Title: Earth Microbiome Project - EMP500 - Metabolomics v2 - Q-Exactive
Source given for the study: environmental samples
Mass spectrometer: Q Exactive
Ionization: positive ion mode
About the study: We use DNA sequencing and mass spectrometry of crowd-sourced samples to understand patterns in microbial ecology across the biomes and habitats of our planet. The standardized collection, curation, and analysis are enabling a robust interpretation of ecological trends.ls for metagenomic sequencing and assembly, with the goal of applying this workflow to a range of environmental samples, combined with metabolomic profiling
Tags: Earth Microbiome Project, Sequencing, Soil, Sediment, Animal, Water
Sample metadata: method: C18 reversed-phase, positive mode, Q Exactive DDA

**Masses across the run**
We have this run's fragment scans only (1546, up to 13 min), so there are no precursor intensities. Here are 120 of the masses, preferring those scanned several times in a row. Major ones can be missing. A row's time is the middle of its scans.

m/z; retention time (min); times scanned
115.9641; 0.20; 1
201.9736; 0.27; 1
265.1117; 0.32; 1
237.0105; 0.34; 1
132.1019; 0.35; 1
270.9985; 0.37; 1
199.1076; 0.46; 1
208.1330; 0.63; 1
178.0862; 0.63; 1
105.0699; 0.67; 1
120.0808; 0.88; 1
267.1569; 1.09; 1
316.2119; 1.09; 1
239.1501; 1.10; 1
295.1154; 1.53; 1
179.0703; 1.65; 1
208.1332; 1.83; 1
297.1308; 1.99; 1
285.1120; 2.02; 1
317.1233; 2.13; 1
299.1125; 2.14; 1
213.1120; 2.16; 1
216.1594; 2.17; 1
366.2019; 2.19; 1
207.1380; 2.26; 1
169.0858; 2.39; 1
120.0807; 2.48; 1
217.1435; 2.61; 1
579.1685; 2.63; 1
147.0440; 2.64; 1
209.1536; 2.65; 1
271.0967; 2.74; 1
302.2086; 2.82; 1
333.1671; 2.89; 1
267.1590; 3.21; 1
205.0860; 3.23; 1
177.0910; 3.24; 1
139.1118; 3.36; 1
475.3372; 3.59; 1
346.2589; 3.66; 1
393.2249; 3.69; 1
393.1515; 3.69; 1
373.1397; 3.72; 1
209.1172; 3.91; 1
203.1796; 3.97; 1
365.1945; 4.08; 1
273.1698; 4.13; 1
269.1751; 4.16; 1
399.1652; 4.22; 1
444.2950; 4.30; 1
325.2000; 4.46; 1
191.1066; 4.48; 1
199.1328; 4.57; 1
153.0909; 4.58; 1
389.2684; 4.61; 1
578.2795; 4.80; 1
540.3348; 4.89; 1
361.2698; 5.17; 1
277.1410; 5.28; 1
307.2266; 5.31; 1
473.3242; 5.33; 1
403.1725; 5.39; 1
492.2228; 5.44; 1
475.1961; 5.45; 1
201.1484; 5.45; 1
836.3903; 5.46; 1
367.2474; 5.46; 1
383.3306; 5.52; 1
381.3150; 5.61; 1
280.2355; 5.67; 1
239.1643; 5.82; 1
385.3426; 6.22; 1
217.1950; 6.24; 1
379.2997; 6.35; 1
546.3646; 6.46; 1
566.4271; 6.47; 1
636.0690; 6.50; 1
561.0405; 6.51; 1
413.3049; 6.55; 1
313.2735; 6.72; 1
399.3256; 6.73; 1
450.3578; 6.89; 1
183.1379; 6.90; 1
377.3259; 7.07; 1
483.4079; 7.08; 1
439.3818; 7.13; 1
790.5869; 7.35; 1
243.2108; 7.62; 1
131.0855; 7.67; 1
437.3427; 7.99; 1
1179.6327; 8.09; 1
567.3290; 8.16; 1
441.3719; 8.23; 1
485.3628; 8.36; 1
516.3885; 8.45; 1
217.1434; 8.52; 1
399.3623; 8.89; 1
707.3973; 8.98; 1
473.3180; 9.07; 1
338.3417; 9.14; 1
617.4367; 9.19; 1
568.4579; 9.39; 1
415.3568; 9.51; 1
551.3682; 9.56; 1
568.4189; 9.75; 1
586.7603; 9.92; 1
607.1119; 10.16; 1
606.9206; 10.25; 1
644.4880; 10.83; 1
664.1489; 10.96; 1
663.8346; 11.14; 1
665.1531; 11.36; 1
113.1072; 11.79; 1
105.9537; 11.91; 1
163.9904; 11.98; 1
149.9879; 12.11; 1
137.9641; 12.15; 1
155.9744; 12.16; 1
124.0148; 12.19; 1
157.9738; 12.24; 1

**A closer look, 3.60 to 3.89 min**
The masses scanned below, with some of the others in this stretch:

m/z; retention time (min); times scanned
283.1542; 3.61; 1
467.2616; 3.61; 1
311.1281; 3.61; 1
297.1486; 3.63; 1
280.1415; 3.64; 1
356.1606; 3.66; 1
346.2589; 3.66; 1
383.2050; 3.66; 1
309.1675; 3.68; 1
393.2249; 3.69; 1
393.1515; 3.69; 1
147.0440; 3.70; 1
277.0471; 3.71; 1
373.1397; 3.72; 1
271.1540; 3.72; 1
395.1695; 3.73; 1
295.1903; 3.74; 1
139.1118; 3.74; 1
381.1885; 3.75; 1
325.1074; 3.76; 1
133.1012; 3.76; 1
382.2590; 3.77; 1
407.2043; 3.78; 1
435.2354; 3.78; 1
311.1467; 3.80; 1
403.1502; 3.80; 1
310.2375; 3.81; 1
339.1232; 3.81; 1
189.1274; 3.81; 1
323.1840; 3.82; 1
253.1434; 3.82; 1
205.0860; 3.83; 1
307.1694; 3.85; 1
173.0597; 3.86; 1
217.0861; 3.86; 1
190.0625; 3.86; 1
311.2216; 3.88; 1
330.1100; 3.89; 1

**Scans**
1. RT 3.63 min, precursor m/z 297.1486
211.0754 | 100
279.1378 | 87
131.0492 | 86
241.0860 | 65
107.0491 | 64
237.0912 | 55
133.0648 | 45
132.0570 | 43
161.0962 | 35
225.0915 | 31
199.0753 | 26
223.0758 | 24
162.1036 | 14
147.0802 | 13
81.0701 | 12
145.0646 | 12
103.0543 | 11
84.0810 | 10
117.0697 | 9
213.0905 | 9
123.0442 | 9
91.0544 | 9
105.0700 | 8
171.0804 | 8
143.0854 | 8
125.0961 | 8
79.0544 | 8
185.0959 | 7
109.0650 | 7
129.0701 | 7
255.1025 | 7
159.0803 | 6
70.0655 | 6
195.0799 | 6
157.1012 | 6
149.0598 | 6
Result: Composition C19H21O3+; not identified further. (p = 1.00).
Peak assignments:
  m/z 279.1378 C19H19O2+
  m/z 241.0860 C15H13O3+
  m/z 237.0912 C16H13O2+
  m/z 225.0915 C15H13O2+
  m/z 223.0758 C15H11O2+
  m/z 213.0905 C14H13O2+
  m/z 211.0754 C14H11O2+
  m/z 199.0753 C13H11O2+
  m/z 195.0799 C14H11O+
  m/z 185.0959 C13H13O+
  m/z 171.0804 C12H11O+
  m/z 162.1036 C11H14O+•
  m/z 161.0962 C11H13O+
  m/z 159.0803 C11H11O+
  m/z 157.1012 C12H13+
  m/z 149.0598 C9H9O2+
  m/z 147.0802 C10H11O+
  m/z 145.0646 C10H9O+
  m/z 143.0854 C11H11+
  m/z 133.0648 C9H9O+
  m/z 132.0570 C9H8O+•
  m/z 131.0492 C9H7O+
  m/z 129.0701 C10H9+
  m/z 125.0961 C8H13O+
  m/z 123.0442 C7H7O2+
  m/z 117.0697 C9H9+
  m/z 109.0650 C7H9O+
  m/z 107.0491 C7H7O+
  m/z 105.0700 C8H9+
  m/z 103.0543 C8H7+
  m/z 91.0544 C7H7+
  m/z 81.0701 C6H9+
  m/z 79.0544 C6H7+

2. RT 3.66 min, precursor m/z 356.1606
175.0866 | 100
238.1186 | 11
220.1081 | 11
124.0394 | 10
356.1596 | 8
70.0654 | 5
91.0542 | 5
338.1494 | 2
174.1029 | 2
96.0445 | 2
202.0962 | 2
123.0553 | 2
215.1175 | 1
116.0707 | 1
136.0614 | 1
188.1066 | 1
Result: Likely formula C19H21N3O4 ([M+H]+, ion C19H22N3O4+). (p = 0.93).
Peak assignments:
  m/z 356.1596 C19H22N3O4+ precursor
  m/z 238.1186 C11H16N3O3+
  m/z 220.1081 C11H14N3O2+
  m/z 175.0866 C10H11N2O+
  m/z 124.0394 C6H6NO2+
  m/z 91.0542 C7H7+
  m/z 70.0654 C4H8N+

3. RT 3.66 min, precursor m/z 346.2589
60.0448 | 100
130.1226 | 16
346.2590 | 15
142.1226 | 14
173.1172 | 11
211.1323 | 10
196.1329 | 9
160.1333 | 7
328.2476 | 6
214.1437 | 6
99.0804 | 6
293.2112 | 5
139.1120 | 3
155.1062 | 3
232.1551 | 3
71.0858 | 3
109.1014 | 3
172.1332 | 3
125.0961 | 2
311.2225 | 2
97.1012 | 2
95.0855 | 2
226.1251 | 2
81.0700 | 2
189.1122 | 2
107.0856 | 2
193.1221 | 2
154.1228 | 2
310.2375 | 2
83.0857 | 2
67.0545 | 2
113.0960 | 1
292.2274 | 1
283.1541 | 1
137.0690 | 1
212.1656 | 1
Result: Composition C18H36NO5+; not identified further. This ion alone may not settle the call. (p = 0.93).
Peak assignments:
  m/z 346.2590 C18H36NO5+ precursor
  m/z 328.2476 C18H34NO4+
  m/z 293.2112 C18H29O3+
  m/z 214.1437 C11H20NO3+
  m/z 173.1172 C9H17O3+
  m/z 160.1333 C8H18NO2+
  m/z 142.1226 C8H16NO+
  m/z 130.1226 C7H16NO+
  m/z 99.0804 C6H11O+
  m/z 60.0448 C2H6NO+

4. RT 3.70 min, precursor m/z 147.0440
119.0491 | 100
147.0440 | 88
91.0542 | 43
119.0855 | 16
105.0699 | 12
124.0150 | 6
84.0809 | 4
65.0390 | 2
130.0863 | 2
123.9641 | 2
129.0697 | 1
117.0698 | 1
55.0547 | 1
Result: Composition C9H7O2+; not identified further. (p = 1.00).
Peak assignments:
  m/z 147.0440 C9H7O2+ precursor
  m/z 119.0491 C8H7O+
  m/z 91.0542 C7H7+

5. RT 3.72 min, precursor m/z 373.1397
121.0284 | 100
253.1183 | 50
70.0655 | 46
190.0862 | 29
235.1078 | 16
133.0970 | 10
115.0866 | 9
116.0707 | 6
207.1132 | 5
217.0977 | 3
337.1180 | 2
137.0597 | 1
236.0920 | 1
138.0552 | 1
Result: Likely formula C19H20N2O6 ([M+H]+, ion C19H21N2O6+). (p = 0.99). Class: Benzene and substituted derivatives.
Ranked candidates for C19H20N2O6 [M+H]+:
  0.14 2,5-bis[(2-hydroxybenzoyl)amino]pentanoic acid, O=C(NCCCC(NC(=O)c1ccccc1O)C(=O)O)c1ccccc1O
  0.04 2,5-bis[(4-hydroxybenzoyl)amino]pentanoic acid, O=C(NCCCC(NC(=O)c1ccc(O)cc1)C(=O)O)c1ccc(O)cc1
  0.82 something else
Peak assignments:
  m/z 253.1183 C12H17N2O4+
  m/z 235.1078 C12H15N2O3+
  m/z 207.1132 C11H15N2O2+
  m/z 190.0862 C11H12NO2+
  m/z 133.0970 C5H13N2O2+
  m/z 121.0284 C7H5O2+
  m/z 116.0707 C5H10NO2+
  m/z 115.0866 C5H11N2O+
  m/z 70.0655 C4H8N+

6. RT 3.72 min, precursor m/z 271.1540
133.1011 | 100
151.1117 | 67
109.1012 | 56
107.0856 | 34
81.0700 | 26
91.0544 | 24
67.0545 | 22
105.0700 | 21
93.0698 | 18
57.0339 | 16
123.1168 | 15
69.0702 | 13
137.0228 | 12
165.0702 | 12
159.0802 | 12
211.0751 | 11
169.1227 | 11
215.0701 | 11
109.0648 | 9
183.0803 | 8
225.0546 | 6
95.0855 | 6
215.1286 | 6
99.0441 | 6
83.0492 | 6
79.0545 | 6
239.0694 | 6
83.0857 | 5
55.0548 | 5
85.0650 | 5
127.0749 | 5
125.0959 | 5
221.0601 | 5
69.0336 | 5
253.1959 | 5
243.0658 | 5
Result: Composition C14H23O5+; not identified further. (p = 0.99).
Peak assignments:
  m/z 215.1286 C11H19O4+
  m/z 183.0803 C13H11O+
  m/z 169.1227 C10H17O2+
  m/z 159.0802 C11H11O+
  m/z 151.1117 C10H15O+
  m/z 137.0228 C7H5O3+
  m/z 133.1011 C10H13+
  m/z 127.0749 C7H11O2+
  m/z 125.0959 C8H13O+
  m/z 123.1168 C9H15+
  m/z 109.1012 C8H13+
  m/z 109.0648 C7H9O+
  m/z 107.0856 C8H11+
  m/z 105.0700 C8H9+
  m/z 99.0441 C5H7O2+
  m/z 95.0855 C7H11+
  m/z 93.0698 C7H9+
  m/z 91.0544 C7H7+
  m/z 85.0650 C5H9O+
  m/z 83.0857 C6H11+
  m/z 83.0492 C5H7O+
  m/z 81.0700 C6H9+
  m/z 79.0545 C6H7+
  m/z 69.0702 C5H9+
  m/z 69.0336 C4H5O+
  m/z 67.0545 C5H7+
  m/z 57.0339 C3H5O+
  m/z 55.0548 C4H7+

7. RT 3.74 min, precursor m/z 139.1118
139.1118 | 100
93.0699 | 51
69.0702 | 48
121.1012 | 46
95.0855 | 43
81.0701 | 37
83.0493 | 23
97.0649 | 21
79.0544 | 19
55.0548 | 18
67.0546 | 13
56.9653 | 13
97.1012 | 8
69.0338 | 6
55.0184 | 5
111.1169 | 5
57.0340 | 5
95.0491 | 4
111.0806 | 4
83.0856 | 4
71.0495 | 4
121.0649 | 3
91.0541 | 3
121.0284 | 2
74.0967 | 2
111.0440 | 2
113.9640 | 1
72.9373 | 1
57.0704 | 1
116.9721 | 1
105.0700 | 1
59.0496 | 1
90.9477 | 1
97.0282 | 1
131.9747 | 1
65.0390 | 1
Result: Composition C9H15O+; not identified further. (p = 1.00).
Peak assignments:
  m/z 139.1118 C9H15O+ precursor
  m/z 111.1169 C8H15+
  m/z 111.0806 C7H11O+
  m/z 97.1012 C7H13+
  m/z 97.0649 C6H9O+
  m/z 95.0855 C7H11+
  m/z 95.0491 C6H7O+
  m/z 93.0699 C7H9+
  m/z 91.0541 C7H7+
  m/z 83.0856 C6H11+
  m/z 83.0493 C5H7O+
  m/z 81.0701 C6H9+
  m/z 79.0544 C6H7+
  m/z 71.0495 C4H7O+
  m/z 69.0702 C5H9+
  m/z 69.0338 C4H5O+
  m/z 67.0546 C5H7+
  m/z 57.0340 C3H5O+
  m/z 55.0548 C4H7+
  m/z 55.0184 C3H3O+

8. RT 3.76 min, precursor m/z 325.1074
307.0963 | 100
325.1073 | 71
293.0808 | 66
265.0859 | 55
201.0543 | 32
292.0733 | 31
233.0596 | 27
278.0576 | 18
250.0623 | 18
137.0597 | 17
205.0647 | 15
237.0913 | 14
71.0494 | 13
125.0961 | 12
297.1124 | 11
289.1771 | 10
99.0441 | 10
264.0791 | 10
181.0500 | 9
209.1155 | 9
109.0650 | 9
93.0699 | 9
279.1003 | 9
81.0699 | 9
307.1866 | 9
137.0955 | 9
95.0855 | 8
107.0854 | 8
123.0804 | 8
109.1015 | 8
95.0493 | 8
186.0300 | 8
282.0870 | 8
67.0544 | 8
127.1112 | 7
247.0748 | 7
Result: Composition C19H17O5+; not identified further. (p = 1.00).
Peak assignments:
  m/z 325.1073 C19H17O5+ precursor
  m/z 307.0963 C19H15O4+
  m/z 297.1124 C18H17O4+
  m/z 293.0808 C18H13O4+
  m/z 292.0733 C18H12O4+•
  m/z 278.0576 C17H10O4+•
  m/z 265.0859 C17H13O3+
  m/z 250.0623 C16H10O3+•
  m/z 247.0748 C17H11O2+
  m/z 237.0913 C16H13O2+
  m/z 233.0596 C16H9O2+
  m/z 205.0647 C15H9O+
  m/z 201.0543 C12H9O3+
  m/z 181.0500 C9H9O4+
  m/z 137.0597 C8H9O2+
  m/z 123.0804 C8H11O+
  m/z 109.0650 C7H9O+
  m/z 107.0854 C8H11+
  m/z 99.0441 C5H7O2+
  m/z 95.0855 C7H11+
  m/z 95.0493 C6H7O+
  m/z 93.0699 C7H9+
  m/z 81.0699 C6H9+
  m/z 71.0494 C4H7O+
  m/z 67.0544 C5H7+

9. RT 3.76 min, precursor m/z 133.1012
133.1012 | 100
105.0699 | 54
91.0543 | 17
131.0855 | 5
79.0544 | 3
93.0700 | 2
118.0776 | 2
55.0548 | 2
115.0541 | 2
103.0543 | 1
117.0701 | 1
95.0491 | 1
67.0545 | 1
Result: Composition C10H13+; not identified further. (p = 1.00).
Peak assignments:
  m/z 133.1012 C10H13+ precursor
  m/z 105.0699 C8H9+
  m/z 91.0543 C7H7+
  m/z 79.0544 C6H7+

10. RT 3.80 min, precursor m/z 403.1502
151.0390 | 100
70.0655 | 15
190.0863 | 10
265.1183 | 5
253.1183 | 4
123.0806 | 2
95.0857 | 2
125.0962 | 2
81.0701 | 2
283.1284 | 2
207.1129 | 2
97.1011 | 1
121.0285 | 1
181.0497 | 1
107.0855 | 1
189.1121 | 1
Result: Best ion formula, uncertain: C20H23N2O7+. This ion alone may not settle the call. (p = 0.79).
Peak assignments:
  m/z 265.1183 C13H17N2O4+
  m/z 253.1183 C12H17N2O4+
  m/z 190.0863 C11H12NO2+
  m/z 151.0390 C8H7O3+
  m/z 70.0655 C4H8N+

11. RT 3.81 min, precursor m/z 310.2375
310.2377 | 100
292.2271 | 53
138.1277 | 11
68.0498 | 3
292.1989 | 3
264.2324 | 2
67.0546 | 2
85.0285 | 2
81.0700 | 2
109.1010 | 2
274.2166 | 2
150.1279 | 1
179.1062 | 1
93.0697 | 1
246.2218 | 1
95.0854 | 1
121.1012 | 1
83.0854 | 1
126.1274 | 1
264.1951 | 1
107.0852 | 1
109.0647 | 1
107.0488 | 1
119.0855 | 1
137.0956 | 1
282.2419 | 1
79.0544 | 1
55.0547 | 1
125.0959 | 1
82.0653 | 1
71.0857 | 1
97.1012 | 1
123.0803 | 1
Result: Level 3: related to FA 18:3;O2, with +HN -O (-0.9840 Da). So [M+H]+ of C18H31NO3. The link is tentative.
Peak assignments:
  m/z 310.2377 C18H32NO3+ precursor
  m/z 292.2271 C18H30NO2+
  m/z 274.2166 C18H28NO+
  m/z 264.2324 C17H30NO+
  m/z 246.2218 C17H28N+
  m/z 150.1279 C10H16N+
  m/z 137.0956 C9H13O+
  m/z 125.0959 C8H13O+
  m/z 109.1010 C8H13+
  m/z 107.0852 C8H11+
  m/z 97.1012 C7H13+
  m/z 95.0854 C7H11+
  m/z 93.0697 C7H9+
  m/z 83.0854 C6H11+
  m/z 81.0700 C6H9+

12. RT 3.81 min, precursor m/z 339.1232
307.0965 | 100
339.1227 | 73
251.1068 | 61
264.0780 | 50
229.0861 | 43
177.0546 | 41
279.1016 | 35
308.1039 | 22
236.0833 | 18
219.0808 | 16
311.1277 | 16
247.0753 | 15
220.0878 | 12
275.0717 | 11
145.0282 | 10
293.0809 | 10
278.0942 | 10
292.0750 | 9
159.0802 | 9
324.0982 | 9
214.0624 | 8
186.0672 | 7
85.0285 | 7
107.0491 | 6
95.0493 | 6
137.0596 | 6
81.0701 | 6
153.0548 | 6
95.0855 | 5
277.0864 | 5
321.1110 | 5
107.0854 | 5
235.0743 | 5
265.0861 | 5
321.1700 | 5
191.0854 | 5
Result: Composition C20H19O5+; not identified further. (p = 1.00).
Peak assignments:
  m/z 339.1227 C20H19O5+ precursor
  m/z 311.1277 C19H19O4+
  m/z 308.1039 C19H16O4+•
  m/z 307.0965 C19H15O4+
  m/z 293.0809 C18H13O4+
  m/z 279.1016 C18H15O3+
  m/z 277.0864 C18H13O3+
  m/z 265.0861 C17H13O3+
  m/z 264.0780 C17H12O3+•
  m/z 251.1068 C17H15O2+
  m/z 247.0753 C17H11O2+
  m/z 236.0833 C16H12O2+•
  m/z 235.0743 C16H11O2+
  m/z 229.0861 C14H13O3+
  m/z 220.0878 C16H12O+•
  m/z 219.0808 C16H11O+
  m/z 191.0854 C15H11+
  m/z 177.0546 C10H9O3+
  m/z 159.0802 C11H11O+
  m/z 153.0548 C8H9O3+
  m/z 145.0282 C9H5O2+
  m/z 137.0596 C8H9O2+
  m/z 107.0854 C8H11+
  m/z 107.0491 C7H7O+
  m/z 95.0855 C7H11+
  m/z 95.0493 C6H7O+
  m/z 85.0285 C4H5O2+
  m/z 81.0701 C6H9+

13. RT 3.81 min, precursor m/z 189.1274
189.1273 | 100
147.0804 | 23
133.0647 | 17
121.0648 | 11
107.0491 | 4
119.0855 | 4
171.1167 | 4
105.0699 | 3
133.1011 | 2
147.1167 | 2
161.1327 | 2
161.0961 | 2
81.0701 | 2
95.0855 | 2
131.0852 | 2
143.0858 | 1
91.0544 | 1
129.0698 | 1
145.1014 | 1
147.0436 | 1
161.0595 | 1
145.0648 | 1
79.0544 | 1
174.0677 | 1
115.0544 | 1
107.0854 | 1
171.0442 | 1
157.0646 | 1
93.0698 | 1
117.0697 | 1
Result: Composition C13H17O+; not identified further. (p = 1.00).
Peak assignments:
  m/z 189.1273 C13H17O+ precursor
  m/z 171.1167 C13H15+
  m/z 161.1327 C12H17+
  m/z 161.0961 C11H13O+
  m/z 147.1167 C11H15+
  m/z 147.0804 C10H11O+
  m/z 145.1014 C11H13+
  m/z 143.0858 C11H11+
  m/z 133.1011 C10H13+
  m/z 133.0647 C9H9O+
  m/z 131.0852 C10H11+
  m/z 129.0698 C10H9+
  m/z 121.0648 C8H9O+
  m/z 119.0855 C9H11+
  m/z 107.0491 C7H7O+
  m/z 105.0699 C8H9+
  m/z 95.0855 C7H11+
  m/z 91.0544 C7H7+
  m/z 81.0701 C6H9+

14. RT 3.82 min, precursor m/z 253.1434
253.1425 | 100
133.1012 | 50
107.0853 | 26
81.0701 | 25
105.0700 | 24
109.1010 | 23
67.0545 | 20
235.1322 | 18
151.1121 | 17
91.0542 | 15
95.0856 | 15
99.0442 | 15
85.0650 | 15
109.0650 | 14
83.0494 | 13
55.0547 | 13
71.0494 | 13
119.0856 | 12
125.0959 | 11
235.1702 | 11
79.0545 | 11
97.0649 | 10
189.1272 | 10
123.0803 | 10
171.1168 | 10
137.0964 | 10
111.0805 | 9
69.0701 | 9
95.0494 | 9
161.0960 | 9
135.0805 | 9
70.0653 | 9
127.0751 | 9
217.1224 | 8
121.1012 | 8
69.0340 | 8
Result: Losses from the precursor: H2O to 235.1322, 2 H2O to 217.1224, CH2O2 + H2O to 189.1272, C6H10O4 to 107.0853. Low-mass fragments fit 151.1121 C10H15O+, 137.0964 C9H13O+, 135.0805 C9H11O+, 133.1012 C10H13+, 127.0751 C7H11O2+, 125.0959 C8H13O+, 123.0803 C8H11O+, 119.0856 C9H11+, 111.0805 C7H11O+, 109.1010 C8H13+, 109.0650 C7H9O+, 107.0853 C8H11+, 105.0700 C8H9+, 99.0442 C5H7O2+, 97.0649 C6H9O+, 95.0856 C7H11+, 95.0494 C6H7O+, 91.0542 C7H7+, 85.0650 C5H9O+, 83.0494 C5H7O+, 81.0701 C6H9+, 79.0545 C6H7+, 71.0494 C4H7O+, 70.0653 C4H8N+, 69.0701 C5H9+, 69.0340 C4H5O+, 67.0545 C5H7+. Often a marker: 91.0542 (benzyl or tropylium), 70.0653 (proline immonium); isomers are possible. No formula scored well. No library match.

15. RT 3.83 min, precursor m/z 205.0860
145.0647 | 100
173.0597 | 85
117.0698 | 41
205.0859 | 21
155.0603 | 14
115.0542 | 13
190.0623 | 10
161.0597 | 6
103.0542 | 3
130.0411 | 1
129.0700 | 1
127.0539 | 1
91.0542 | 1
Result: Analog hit: Sinapyl alcohol | COc1cc(C=CCO)cc(OC)c1O | [M+H-H2O]+ | delta +12.0000 | +C. Ion formula C12H13O3+. The formula is firmer than the structure.
Peak assignments:
  m/z 205.0859 C12H13O3+ precursor
  m/z 173.0597 C11H9O2+
  m/z 161.0597 C10H9O2+
  m/z 145.0647 C10H9O+
  m/z 127.0539 C10H7+
  m/z 117.0698 C9H9+
  m/z 115.0542 C9H7+
  m/z 103.0542 C8H7+
  m/z 91.0542 C7H7+

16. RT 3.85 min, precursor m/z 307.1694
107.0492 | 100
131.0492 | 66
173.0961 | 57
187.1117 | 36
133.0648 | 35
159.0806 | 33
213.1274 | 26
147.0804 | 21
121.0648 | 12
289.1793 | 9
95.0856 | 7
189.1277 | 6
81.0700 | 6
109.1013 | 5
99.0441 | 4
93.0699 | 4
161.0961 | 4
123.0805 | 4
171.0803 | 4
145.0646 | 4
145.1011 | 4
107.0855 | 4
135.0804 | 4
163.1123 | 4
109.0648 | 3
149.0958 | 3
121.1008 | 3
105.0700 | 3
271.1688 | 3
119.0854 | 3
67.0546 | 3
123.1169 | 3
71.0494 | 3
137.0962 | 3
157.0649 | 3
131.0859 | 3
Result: Composition C21H23O2+; not identified further. (p = 0.98).
Peak assignments:
  m/z 213.1274 C15H17O+
  m/z 189.1277 C13H17O+
  m/z 187.1117 C13H15O+
  m/z 173.0961 C12H13O+
  m/z 171.0803 C12H11O+
  m/z 161.0961 C11H13O+
  m/z 159.0806 C11H11O+
  m/z 147.0804 C10H11O+
  m/z 133.0648 C9H9O+
  m/z 131.0492 C9H7O+
  m/z 123.0805 C8H11O+
  m/z 121.0648 C8H9O+
  m/z 109.1013 C8H13+
  m/z 107.0492 C7H7O+
  m/z 99.0441 C5H7O2+
  m/z 95.0856 C7H11+
  m/z 93.0699 C7H9+
  m/z 81.0700 C6H9+

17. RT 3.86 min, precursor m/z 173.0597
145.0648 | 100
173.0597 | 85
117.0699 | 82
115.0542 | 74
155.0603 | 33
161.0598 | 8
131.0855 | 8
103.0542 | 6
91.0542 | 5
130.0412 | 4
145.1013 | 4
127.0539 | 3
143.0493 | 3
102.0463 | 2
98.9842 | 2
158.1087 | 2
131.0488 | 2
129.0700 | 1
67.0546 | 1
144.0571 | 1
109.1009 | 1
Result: Composition C11H9O2+; not identified further. (p = 1.00).
Peak assignments:
  m/z 145.0648 C10H9O+
  m/z 117.0699 C9H9+
  m/z 115.0542 C9H7+
  m/z 103.0542 C8H7+
  m/z 91.0542 C7H7+

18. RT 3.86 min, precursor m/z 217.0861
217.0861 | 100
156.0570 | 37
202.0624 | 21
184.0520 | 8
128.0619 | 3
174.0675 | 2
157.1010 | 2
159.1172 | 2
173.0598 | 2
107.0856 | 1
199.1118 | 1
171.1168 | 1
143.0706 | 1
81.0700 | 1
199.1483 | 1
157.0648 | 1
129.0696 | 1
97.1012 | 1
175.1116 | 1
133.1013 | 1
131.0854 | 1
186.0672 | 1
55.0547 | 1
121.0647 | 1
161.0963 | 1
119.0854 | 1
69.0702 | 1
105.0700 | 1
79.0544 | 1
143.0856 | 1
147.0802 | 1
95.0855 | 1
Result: Composition C13H13O3+; not identified further. (p = 1.00).
Peak assignments:
  m/z 217.0861 C13H13O3+ precursor
  m/z 202.0624 C12H10O3+•
  m/z 184.0520 C12H8O2+•
  m/z 173.0598 C11H9O2+
  m/z 156.0570 C11H8O+•

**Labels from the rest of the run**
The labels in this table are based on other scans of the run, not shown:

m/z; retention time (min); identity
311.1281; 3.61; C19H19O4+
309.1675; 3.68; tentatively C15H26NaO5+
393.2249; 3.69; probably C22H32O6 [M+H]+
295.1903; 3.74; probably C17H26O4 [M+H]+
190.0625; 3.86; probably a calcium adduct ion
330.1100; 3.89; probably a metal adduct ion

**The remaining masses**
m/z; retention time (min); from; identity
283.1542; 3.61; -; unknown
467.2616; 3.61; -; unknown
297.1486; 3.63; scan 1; C19H21O3+
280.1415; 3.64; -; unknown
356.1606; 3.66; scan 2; probably C19H21N3O4 [M+H]+
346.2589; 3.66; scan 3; probably C18H36NO5+
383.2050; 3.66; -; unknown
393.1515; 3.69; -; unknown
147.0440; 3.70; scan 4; C9H7O2+
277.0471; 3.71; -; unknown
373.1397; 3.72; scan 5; probably C19H20N2O6 [M+H]+
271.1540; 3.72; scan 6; C14H23O5+
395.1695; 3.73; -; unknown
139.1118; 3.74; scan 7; C9H15O+
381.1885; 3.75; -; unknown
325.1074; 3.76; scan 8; C19H17O5+
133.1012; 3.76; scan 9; C10H13+
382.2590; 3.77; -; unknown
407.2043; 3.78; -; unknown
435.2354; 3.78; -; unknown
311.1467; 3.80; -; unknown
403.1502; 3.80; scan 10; tentatively C20H23N2O7+
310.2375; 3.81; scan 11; probably C18H31NO3 [M+H]+
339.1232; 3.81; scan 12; C20H19O5+
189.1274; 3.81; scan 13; C13H17O+
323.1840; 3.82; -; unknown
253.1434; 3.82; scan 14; unknown
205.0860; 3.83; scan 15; C12H13O3+
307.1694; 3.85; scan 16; C21H23O2+
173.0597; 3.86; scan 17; C11H9O2+
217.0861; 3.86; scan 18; C13H13O3+
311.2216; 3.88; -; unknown